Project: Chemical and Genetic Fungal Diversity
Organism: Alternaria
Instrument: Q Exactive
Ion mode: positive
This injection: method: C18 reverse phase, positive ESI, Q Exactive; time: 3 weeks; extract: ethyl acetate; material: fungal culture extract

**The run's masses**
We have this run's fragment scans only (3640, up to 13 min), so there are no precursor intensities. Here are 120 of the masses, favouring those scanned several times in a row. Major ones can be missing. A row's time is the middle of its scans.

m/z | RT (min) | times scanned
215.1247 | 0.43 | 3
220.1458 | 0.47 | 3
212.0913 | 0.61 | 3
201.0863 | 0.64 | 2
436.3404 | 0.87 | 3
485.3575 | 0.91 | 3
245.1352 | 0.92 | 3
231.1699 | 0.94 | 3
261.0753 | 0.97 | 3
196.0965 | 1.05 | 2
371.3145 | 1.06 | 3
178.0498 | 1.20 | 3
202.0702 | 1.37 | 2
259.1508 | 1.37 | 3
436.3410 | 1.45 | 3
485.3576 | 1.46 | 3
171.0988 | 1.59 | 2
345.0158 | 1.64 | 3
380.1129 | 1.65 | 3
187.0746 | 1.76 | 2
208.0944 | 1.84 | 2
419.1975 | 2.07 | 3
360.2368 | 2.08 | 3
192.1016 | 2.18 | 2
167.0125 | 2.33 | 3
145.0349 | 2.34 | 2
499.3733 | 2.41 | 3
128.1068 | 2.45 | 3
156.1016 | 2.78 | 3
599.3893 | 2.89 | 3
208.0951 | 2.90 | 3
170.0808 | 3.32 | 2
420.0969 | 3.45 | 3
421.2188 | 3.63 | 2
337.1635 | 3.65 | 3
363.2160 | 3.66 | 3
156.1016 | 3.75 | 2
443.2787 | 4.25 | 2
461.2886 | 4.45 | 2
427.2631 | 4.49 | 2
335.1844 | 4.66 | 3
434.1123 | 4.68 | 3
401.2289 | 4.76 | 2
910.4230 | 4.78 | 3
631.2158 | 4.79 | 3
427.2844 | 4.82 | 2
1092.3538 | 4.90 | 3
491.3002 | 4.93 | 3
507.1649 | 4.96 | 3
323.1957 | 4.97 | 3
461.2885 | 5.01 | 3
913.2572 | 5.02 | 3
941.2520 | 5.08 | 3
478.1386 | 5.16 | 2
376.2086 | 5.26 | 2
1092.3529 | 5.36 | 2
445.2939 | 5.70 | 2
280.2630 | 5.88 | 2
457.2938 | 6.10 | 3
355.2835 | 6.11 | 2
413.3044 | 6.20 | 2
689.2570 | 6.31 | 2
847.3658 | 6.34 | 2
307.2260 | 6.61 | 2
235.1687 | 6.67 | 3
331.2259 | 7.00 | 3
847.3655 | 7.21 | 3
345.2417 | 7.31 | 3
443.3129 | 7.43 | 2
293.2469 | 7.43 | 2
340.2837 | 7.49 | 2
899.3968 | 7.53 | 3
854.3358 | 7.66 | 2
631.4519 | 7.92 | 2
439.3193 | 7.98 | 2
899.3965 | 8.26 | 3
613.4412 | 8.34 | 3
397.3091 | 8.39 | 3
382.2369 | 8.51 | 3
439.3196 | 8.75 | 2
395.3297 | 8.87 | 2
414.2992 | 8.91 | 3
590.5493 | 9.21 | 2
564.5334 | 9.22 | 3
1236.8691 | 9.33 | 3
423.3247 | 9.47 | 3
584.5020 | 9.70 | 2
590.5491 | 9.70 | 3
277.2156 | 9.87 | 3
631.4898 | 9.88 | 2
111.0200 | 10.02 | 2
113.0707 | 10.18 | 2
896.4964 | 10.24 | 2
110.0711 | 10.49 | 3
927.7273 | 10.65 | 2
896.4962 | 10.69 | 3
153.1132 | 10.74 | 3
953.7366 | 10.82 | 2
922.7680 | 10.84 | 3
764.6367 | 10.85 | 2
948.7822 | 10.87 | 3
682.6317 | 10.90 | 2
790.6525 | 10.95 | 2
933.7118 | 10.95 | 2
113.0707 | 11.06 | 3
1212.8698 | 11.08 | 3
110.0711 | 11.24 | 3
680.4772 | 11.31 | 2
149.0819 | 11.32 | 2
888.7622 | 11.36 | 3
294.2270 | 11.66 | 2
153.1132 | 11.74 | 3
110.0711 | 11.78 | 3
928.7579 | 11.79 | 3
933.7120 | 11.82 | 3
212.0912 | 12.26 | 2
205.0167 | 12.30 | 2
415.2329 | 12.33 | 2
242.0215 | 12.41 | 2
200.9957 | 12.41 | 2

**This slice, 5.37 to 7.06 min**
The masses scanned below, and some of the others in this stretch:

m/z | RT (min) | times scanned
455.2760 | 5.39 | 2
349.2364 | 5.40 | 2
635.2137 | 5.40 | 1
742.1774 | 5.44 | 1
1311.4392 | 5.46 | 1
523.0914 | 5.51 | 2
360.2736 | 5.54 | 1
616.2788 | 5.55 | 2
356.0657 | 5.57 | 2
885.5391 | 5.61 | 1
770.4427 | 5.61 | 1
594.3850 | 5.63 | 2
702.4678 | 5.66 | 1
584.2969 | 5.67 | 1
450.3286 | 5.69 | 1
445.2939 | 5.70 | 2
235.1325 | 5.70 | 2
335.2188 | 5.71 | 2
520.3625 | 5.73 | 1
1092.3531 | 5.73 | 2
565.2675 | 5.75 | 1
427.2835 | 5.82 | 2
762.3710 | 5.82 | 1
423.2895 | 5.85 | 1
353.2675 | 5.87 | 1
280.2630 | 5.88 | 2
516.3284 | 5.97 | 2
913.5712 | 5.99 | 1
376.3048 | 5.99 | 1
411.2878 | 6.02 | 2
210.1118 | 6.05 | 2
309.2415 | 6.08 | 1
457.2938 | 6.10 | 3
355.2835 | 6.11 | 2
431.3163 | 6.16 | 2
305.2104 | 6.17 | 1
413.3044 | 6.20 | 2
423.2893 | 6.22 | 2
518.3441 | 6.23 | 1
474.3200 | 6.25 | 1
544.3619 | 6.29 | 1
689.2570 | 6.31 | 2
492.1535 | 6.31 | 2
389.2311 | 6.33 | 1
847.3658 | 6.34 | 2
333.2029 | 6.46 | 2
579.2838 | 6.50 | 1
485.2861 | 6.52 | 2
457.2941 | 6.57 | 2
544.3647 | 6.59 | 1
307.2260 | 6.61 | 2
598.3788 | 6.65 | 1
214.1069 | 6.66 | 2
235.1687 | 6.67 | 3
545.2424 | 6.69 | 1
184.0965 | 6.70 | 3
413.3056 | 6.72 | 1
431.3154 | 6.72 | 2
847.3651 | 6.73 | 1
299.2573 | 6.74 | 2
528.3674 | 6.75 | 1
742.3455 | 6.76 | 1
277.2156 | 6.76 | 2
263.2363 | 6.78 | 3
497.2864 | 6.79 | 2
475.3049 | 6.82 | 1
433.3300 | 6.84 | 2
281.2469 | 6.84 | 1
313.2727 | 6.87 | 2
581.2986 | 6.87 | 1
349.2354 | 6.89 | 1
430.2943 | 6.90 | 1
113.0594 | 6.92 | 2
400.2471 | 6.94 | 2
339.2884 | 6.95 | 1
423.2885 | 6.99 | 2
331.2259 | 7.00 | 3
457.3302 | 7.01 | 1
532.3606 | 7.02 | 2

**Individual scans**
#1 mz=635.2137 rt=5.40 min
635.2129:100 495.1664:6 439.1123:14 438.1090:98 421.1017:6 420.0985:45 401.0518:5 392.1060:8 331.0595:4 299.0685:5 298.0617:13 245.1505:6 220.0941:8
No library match. No formula scored well.

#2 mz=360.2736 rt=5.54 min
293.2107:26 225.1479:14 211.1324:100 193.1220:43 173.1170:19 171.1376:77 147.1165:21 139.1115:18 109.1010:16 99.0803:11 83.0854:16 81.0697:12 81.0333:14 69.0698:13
Ion C19H38NO5+, likely [M+NH4]+ of C19H34O5; structure open.
Fragment ions:
69.0698: C5H9+
81.0333: C5H5O+
81.0697: C6H9+
83.0854: C6H11+
99.0803: C6H11O+
109.1010: C8H13+
139.1115: C9H15O+
147.1165: C11H15+
171.1376: C10H19O2+
173.1170: C9H17O3+
193.1220: C12H17O2+
293.2107: C18H29O3+

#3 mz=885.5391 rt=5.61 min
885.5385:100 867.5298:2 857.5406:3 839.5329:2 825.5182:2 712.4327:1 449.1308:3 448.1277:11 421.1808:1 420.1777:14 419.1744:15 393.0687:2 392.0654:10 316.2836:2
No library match. No formula scored well. Precursor loses H2O to 867.5298, CH2O2 to 839.5329, C2H4O2 to 825.5182.

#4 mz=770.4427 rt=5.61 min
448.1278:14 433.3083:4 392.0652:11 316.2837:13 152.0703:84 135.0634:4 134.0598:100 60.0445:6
Tentative composition C43H64NO11+.
Fragment ions:
60.0445: C2H6NO+
134.0598: C8H8NO+
152.0703: C8H10NO2+
316.2837: C18H38NO3+
433.3083: C30H41O2+
Possible structures for C43H63NO11 [M+H]+ (probability):
45% CNc1ccccc1C(=O)OC1CC2(C)C(O)CC3(C)C4(C)CCC5C(C)(CO)C(OC6OCC(O)C(O)C6O)CCC5(C)C4CC4OC43C2CC1(C)C=O
55% something else

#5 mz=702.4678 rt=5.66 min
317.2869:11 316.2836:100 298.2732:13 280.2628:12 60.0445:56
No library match. Ranked ion formulas (unconfirmed): C36H68N3O8S+ 0.14. Small ions: 60.0445 C2H6NO+.

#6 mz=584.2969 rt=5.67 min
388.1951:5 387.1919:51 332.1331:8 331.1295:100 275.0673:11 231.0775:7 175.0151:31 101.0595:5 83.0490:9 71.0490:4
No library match. Ranked ion formulas (unconfirmed): C29H47NO9P+ 0.84. Assuming C29H47NO9P+: fragment formulas: 387.1919 C19H32O6P+, 331.1295 C15H24O6P+, 275.0673 C11H16O6P+, 231.0775 C10H16O4P+, 175.0151 C6H8O4P+, 101.0595 C5H9O2+, 83.0490 C5H7O+, 71.0490 C4H7O+.

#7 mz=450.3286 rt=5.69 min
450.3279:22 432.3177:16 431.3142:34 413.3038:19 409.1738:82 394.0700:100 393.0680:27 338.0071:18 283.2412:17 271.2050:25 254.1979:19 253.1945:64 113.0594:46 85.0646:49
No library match. No formula scored well. Small ions: 113.0594 C6H9O2+, 85.0646 C5H9O+.

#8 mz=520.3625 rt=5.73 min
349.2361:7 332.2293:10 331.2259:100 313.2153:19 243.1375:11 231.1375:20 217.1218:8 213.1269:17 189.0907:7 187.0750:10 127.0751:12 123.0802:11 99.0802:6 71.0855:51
Tentative composition C30H50NO6+. Another ion of the same compound would help confirm this.
Fragment ions:
71.0855: C5H11+
99.0802: C6H11O+
123.0802: C8H11O+
127.0751: C7H11O2+
187.0750: C12H11O2+
189.0907: C12H13O2+
213.1269: C15H17O+
217.1218: C14H17O2+
231.1375: C15H19O2+
243.1375: C16H19O2+
313.2153: C21H29O2+
331.2259: C21H31O3+
349.2361: C21H33O4+

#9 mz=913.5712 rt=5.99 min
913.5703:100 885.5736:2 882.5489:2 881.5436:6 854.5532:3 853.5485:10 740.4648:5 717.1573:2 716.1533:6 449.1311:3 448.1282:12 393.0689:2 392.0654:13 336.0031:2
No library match. No formula scored well. Precursor loses CH4O to 881.5436, C2H4O2 to 853.5485.

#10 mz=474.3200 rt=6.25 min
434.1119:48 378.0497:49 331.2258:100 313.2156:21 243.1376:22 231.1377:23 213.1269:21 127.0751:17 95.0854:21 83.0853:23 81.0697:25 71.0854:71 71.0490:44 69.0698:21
Tentative composition C28H44NO5+.
Fragment ions:
69.0698: C5H9+
71.0490: C4H7O+
71.0854: C5H11+
81.0697: C6H9+
83.0853: C6H11+
95.0854: C7H11+
127.0751: C7H11O2+
213.1269: C15H17O+
231.1377: C15H19O2+
243.1376: C16H19O2+
313.2156: C21H29O2+
331.2258: C21H31O3+

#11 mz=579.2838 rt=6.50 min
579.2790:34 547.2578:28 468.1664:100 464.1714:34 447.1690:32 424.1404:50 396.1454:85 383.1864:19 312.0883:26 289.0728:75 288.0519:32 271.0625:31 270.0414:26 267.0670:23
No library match. Ranked ion formulas (unconfirmed): C36H39N2O5+ 0.23. Precursor loses CH4O to 547.2578.

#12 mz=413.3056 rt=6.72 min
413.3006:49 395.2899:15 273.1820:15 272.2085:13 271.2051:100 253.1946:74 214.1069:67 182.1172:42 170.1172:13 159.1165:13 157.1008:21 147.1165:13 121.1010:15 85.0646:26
Ion C27H41O3+, likely [M+H]+ of C27H40O3; structure open.
Fragment ions:
85.0646: C5H9O+
147.1165: C11H15+
157.1008: C12H13+
159.1165: C12H15+
253.1946: C19H25+
271.2051: C19H27O+
413.3006: precursor

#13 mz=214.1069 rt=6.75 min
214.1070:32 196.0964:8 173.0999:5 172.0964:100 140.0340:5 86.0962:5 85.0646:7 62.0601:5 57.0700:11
Ion formula C10H16NO4+; adduct and structure open.
Fragment ions:
57.0700: C4H9+
62.0601: C2H8NO+
85.0646: C5H9O+
86.0962: C5H12N+
140.0340: C6H6NO3+
172.0964: C8H14NO3+
196.0964: C10H14NO3+
214.1070: precursor

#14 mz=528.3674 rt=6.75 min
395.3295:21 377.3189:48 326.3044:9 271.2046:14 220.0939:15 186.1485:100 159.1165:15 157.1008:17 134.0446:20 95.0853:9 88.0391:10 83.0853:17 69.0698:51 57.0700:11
Tentative composition C32H50NO5+. Another ion of the same compound would help confirm this.
Fragment ions:
57.0700: C4H9+
69.0698: C5H9+
83.0853: C6H11+
88.0391: C3H6NO2+
95.0853: C7H11+
134.0446: C4H8NO4+
157.1008: C12H13+
159.1165: C12H15+
186.1485: C10H20NO2+
271.2046: C19H27O+
326.3044: C20H40NO2+
377.3189: C28H41+
395.3295: C28H43O+

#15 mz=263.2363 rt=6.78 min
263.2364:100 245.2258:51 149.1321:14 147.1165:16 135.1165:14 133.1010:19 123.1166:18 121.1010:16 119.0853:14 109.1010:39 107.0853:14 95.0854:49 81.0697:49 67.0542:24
Ion formula C18H31O+; adduct and structure open. Class: Fatty Acyls.
Fragment ions:
67.0542: C5H7+
81.0697: C6H9+
95.0854: C7H11+
107.0853: C8H11+
109.1010: C8H13+
119.0853: C9H11+
123.1166: C9H15+
133.1010: C10H13+
135.1165: C10H15+
147.1165: C11H15+
149.1321: C11H17+
245.2258: C18H29+
263.2364: precursor

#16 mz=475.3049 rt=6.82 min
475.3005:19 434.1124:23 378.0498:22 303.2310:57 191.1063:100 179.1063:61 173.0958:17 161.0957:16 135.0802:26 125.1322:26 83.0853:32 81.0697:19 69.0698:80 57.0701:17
Ion formula C28H43O6+; adduct and structure open. Class: Prenol lipids.
Fragment ions:
57.0701: C4H9+
69.0698: C5H9+
81.0697: C6H9+
83.0853: C6H11+
125.1322: C9H17+
135.0802: C9H11O+
161.0957: C11H13O+
173.0958: C12H13O+
179.1063: C11H15O2+
191.1063: C12H15O2+
303.2310: C20H31O2+
475.3005: precursor

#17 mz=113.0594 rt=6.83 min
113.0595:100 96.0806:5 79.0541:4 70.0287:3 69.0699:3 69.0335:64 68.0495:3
Ion formula C6H9O2+; adduct and structure open. May be an in-source fragment.
Fragment ions:
69.0335: C4H5O+
69.0699: C5H9+
113.0595: precursor

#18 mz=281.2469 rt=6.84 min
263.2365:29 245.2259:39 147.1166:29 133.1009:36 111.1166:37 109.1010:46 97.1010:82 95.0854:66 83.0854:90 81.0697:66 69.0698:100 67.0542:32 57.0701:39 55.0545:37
Ion formula C18H33O2+; adduct and structure open.
Fragment ions:
55.0545: C4H7+
57.0701: C4H9+
67.0542: C5H7+
69.0698: C5H9+
81.0697: C6H9+
83.0854: C6H11+
95.0854: C7H11+
97.1010: C7H13+
109.1010: C8H13+
111.1166: C8H15+
133.1009: C10H13+
147.1166: C11H15+
245.2259: C18H29+
263.2365: C18H31O+

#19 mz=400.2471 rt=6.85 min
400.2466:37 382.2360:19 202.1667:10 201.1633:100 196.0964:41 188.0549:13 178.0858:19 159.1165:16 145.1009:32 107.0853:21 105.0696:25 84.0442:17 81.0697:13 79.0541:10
Tentative: Altersetin (C24H33NO4, [M+H]+), CC=CC=CC1C=CC2CC(C)CCC2C1(C)C(O)=C1C(=O)C(C(C)O)N=C1O, or a close isomer. The isomer CC=CC=CC1C=CC2CC(C)CCC2C1(C)C(=O)c1c(O)[nH]c(C(C)O)c1O fits about as well.
Fragment ions:
79.0541: C6H7+
81.0697: C6H9+
84.0442: C4H6NO+
105.0696: C8H9+
107.0853: C8H11+
145.1009: C11H13+
159.1165: C12H15+
178.0858: C10H12NO2+
196.0964: C10H14NO3+
201.1633: C15H21+
382.2360: C24H32NO3+
400.2466: precursor

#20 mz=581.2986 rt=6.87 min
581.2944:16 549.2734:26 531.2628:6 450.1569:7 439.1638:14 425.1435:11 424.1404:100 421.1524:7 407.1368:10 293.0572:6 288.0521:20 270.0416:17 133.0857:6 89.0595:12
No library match. No formula scored well. Precursor loses CH4O to 549.2734. Small ions: 133.0857 C6H13O3+, 89.0595 C4H9O2+.

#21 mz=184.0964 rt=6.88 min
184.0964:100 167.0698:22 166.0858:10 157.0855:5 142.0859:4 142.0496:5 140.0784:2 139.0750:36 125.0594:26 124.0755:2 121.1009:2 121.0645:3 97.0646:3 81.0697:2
Ion C9H14NO3+, likely [M+H]+ of C9H13NO3; structure open.
Fragment ions:
81.0697: C6H9+
97.0646: C6H9O+
121.0645: C8H9O+
124.0755: C7H10NO+
125.0594: C7H9O2+
139.0750: C8H11O2+
142.0496: C6H8NO3+
142.0859: C7H12NO2+
157.0855: C8H13O3+
166.0858: C9H12NO2+
167.0698: C9H11O3+
184.0964: precursor
Possible structures for C9H13NO3 [M+H]+ (probability):
15% 3-Aipta, CC(=O)C1=C(O)C(C(C)C)NC1=O
85% something else

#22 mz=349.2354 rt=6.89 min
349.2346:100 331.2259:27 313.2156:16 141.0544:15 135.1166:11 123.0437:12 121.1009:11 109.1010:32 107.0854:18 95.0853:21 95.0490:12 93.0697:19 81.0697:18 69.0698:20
Ion C21H33O4+, likely [M+H]+ of C21H32O4; structure open.
Fragment ions:
69.0698: C5H9+
81.0697: C6H9+
93.0697: C7H9+
95.0490: C6H7O+
95.0853: C7H11+
107.0854: C8H11+
109.1010: C8H13+
123.0437: C7H7O2+
135.1166: C10H15+
141.0544: C7H9O3+
313.2156: C21H29O2+
331.2259: C21H31O3+
349.2346: precursor

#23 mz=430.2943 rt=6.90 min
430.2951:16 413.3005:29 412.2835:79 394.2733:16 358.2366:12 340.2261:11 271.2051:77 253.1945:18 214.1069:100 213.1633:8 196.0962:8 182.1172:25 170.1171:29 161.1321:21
[M+H]+ of C26H39NO4; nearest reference CCC(C)c1c(O)c(C(=O)C2C3C(C)CC(C)CC3C=CC2C2(C)OC2C)c(O)n1C, or a close isomer.
Fragment ions:
161.1321: C12H17+
170.1171: C9H16NO2+
182.1172: C10H16NO2+
196.0962: C10H14NO3+
213.1633: C16H21+
214.1069: C10H16NO4+
340.2261: C22H30NO2+
358.2366: C22H32NO3+
394.2733: C26H36NO2+
412.2835: C26H38NO3+
430.2951: precursor

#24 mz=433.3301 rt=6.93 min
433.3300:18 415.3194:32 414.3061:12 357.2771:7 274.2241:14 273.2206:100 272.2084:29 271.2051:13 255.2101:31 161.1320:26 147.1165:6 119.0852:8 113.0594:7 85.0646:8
Ion formula C27H45O4+; adduct and structure open.
Fragment ions:
85.0646: C5H9O+
113.0594: C6H9O2+
119.0852: C9H11+
147.1165: C11H15+
161.1320: C12H17+
255.2101: C19H27+
271.2051: C19H27O+
273.2206: C19H29O+
357.2771: C24H37O2+
415.3194: C27H43O3+
433.3300: precursor

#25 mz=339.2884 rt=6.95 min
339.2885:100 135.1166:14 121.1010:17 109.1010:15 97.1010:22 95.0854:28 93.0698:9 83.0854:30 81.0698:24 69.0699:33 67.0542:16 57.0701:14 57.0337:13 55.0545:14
Ion formula C21H39O3+; adduct and structure open.
Fragment ions:
55.0545: C4H7+
57.0337: C3H5O+
57.0701: C4H9+
67.0542: C5H7+
69.0699: C5H9+
81.0698: C6H9+
83.0854: C6H11+
93.0698: C7H9+
95.0854: C7H11+
97.1010: C7H13+
109.1010: C8H13+
135.1166: C10H15+
339.2885: precursor

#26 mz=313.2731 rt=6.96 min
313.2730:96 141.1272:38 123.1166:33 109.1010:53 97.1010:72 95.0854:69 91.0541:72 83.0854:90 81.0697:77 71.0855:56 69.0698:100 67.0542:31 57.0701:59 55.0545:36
Ion formula C19H37O3+; adduct and structure open. Class: Fatty Acyls.
Fragment ions:
55.0545: C4H7+
57.0701: C4H9+
67.0542: C5H7+
69.0698: C5H9+
71.0855: C5H11+
81.0697: C6H9+
83.0854: C6H11+
91.0541: C7H7+
95.0854: C7H11+
97.1010: C7H13+
109.1010: C8H13+
123.1166: C9H15+
141.1272: C9H17O+
313.2730: precursor

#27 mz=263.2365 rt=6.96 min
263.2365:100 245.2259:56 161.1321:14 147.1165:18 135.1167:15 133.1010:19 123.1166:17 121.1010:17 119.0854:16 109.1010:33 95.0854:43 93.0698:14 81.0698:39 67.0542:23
Ion formula C18H31O+; adduct and structure open.
Fragment ions:
67.0542: C5H7+
81.0698: C6H9+
93.0698: C7H9+
95.0854: C7H11+
109.1010: C8H13+
119.0854: C9H11+
123.1166: C9H15+
133.1010: C10H13+
135.1167: C10H15+
147.1165: C11H15+
161.1321: C12H17+
245.2259: C18H29+
263.2365: precursor

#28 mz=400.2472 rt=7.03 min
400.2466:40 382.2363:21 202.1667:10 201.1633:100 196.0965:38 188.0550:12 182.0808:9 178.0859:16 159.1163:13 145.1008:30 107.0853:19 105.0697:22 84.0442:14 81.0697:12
[M+H]+ of Altersetin (C24H33NO4); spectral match. CC=CC=CC1C=CC2CC(C)CCC2C1(C)C(O)=C1C(=O)C(C(C)O)N=C1O Could also be CC=CC=CC1C=CC2CC(C)CCC2C1(C)C(=O)c1c(O)[nH]c(C(C)O)c1O.
Fragment ions:
81.0697: C6H9+
84.0442: C4H6NO+
105.0697: C8H9+
107.0853: C8H11+
145.1008: C11H13+
159.1163: C12H15+
178.0859: C10H12NO2+
182.0808: C9H12NO3+
196.0965: C10H14NO3+
201.1633: C15H21+
382.2363: C24H32NO3+
400.2466: precursor

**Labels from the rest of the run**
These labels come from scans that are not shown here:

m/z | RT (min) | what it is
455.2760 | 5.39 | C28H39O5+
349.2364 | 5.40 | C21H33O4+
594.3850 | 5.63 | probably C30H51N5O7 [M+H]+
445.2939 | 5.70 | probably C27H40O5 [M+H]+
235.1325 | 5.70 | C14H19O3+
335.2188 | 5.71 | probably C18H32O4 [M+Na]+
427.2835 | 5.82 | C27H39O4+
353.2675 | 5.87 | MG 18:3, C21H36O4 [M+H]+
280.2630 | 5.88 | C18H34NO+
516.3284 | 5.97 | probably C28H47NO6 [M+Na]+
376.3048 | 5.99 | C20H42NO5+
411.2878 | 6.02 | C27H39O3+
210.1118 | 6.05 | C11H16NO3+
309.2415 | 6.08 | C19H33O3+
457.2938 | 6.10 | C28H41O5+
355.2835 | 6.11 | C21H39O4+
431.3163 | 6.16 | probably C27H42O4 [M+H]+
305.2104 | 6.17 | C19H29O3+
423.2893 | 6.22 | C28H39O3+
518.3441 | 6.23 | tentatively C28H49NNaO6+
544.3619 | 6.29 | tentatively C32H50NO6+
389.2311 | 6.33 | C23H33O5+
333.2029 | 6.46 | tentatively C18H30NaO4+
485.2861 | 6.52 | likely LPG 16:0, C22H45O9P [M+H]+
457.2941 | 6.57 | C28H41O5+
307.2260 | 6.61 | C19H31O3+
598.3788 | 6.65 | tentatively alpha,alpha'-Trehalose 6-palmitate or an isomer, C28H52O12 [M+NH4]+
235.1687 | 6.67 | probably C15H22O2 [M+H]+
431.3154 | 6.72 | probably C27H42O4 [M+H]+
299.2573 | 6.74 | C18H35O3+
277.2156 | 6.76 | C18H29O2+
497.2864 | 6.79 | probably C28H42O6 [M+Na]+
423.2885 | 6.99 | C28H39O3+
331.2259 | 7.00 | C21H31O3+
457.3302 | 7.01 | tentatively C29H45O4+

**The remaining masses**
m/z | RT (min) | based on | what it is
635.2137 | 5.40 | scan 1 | unlabelled
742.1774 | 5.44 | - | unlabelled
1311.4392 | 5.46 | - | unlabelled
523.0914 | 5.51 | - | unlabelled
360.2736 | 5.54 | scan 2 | probably C19H34O5 [M+NH4]+
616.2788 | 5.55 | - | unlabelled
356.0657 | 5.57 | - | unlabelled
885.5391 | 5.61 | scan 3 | unlabelled
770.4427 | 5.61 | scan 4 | tentatively C43H64NO11+
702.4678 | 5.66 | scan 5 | unlabelled
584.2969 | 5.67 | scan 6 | unlabelled
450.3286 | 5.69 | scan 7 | unlabelled
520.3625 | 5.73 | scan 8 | tentatively C30H50NO6+
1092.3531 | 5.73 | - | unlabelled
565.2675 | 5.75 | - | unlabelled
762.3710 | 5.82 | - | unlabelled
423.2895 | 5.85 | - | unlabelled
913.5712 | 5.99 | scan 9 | unlabelled
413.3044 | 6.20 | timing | probably [M+H-H2O]+ of the molecule that gives 431.3163 (C27H42O4)
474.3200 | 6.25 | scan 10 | tentatively C28H44NO5+
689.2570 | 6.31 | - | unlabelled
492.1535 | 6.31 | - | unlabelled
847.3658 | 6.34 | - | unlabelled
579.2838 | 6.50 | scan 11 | unlabelled
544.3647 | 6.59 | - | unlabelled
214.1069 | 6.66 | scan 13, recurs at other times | C10H16NO4+ (perhaps background, or a peak's tail)
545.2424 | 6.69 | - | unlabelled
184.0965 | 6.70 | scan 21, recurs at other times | probably C9H13NO3 [M+H]+ (perhaps background, or a peak's tail)
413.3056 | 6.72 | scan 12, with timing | probably [M+H-H2O]+ of the molecule that gives 431.3154 (C27H42O4)
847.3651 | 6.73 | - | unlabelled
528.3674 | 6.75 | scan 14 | tentatively C32H50NO5+
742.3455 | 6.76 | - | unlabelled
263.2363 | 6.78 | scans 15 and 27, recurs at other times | C18H31O+ (perhaps background, or a peak's tail)
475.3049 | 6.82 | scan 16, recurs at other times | C28H43O6+ (perhaps background, or a peak's tail)
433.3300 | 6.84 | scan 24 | C27H45O4+
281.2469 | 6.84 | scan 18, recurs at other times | C18H33O2+ (perhaps background, or a peak's tail)
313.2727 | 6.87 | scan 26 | C19H37O3+
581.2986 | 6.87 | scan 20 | unlabelled
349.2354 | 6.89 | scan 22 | probably C21H32O4 [M+H]+
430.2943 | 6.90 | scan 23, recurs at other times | tentatively CCC(C)c1c(O)c(C(=O)C2C3C(C)CC(C)CC3C=CC2C2(C)OC2C)c(O)n1C or an isomer, C26H39NO4 [M+H]+ (perhaps background, or a peak's tail)
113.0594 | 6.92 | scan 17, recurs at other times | C6H9O2+ (perhaps background, or a peak's tail)
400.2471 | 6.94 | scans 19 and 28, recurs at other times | putatively Altersetin or an isomer, C24H33NO4 [M+H]+ (perhaps background, or a peak's tail)
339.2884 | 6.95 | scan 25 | C21H39O3+
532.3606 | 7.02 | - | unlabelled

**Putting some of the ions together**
- At 6.16 min, 2 masses probably come from one molecule, C27H42O4: 431.3163 [M+H]+ and 413.3044 [M+H-H2O]+.
- At 6.72 min, 2 masses probably come from one molecule, C27H42O4: 431.3154 [M+H]+ and 413.3056 [M+H-H2O]+.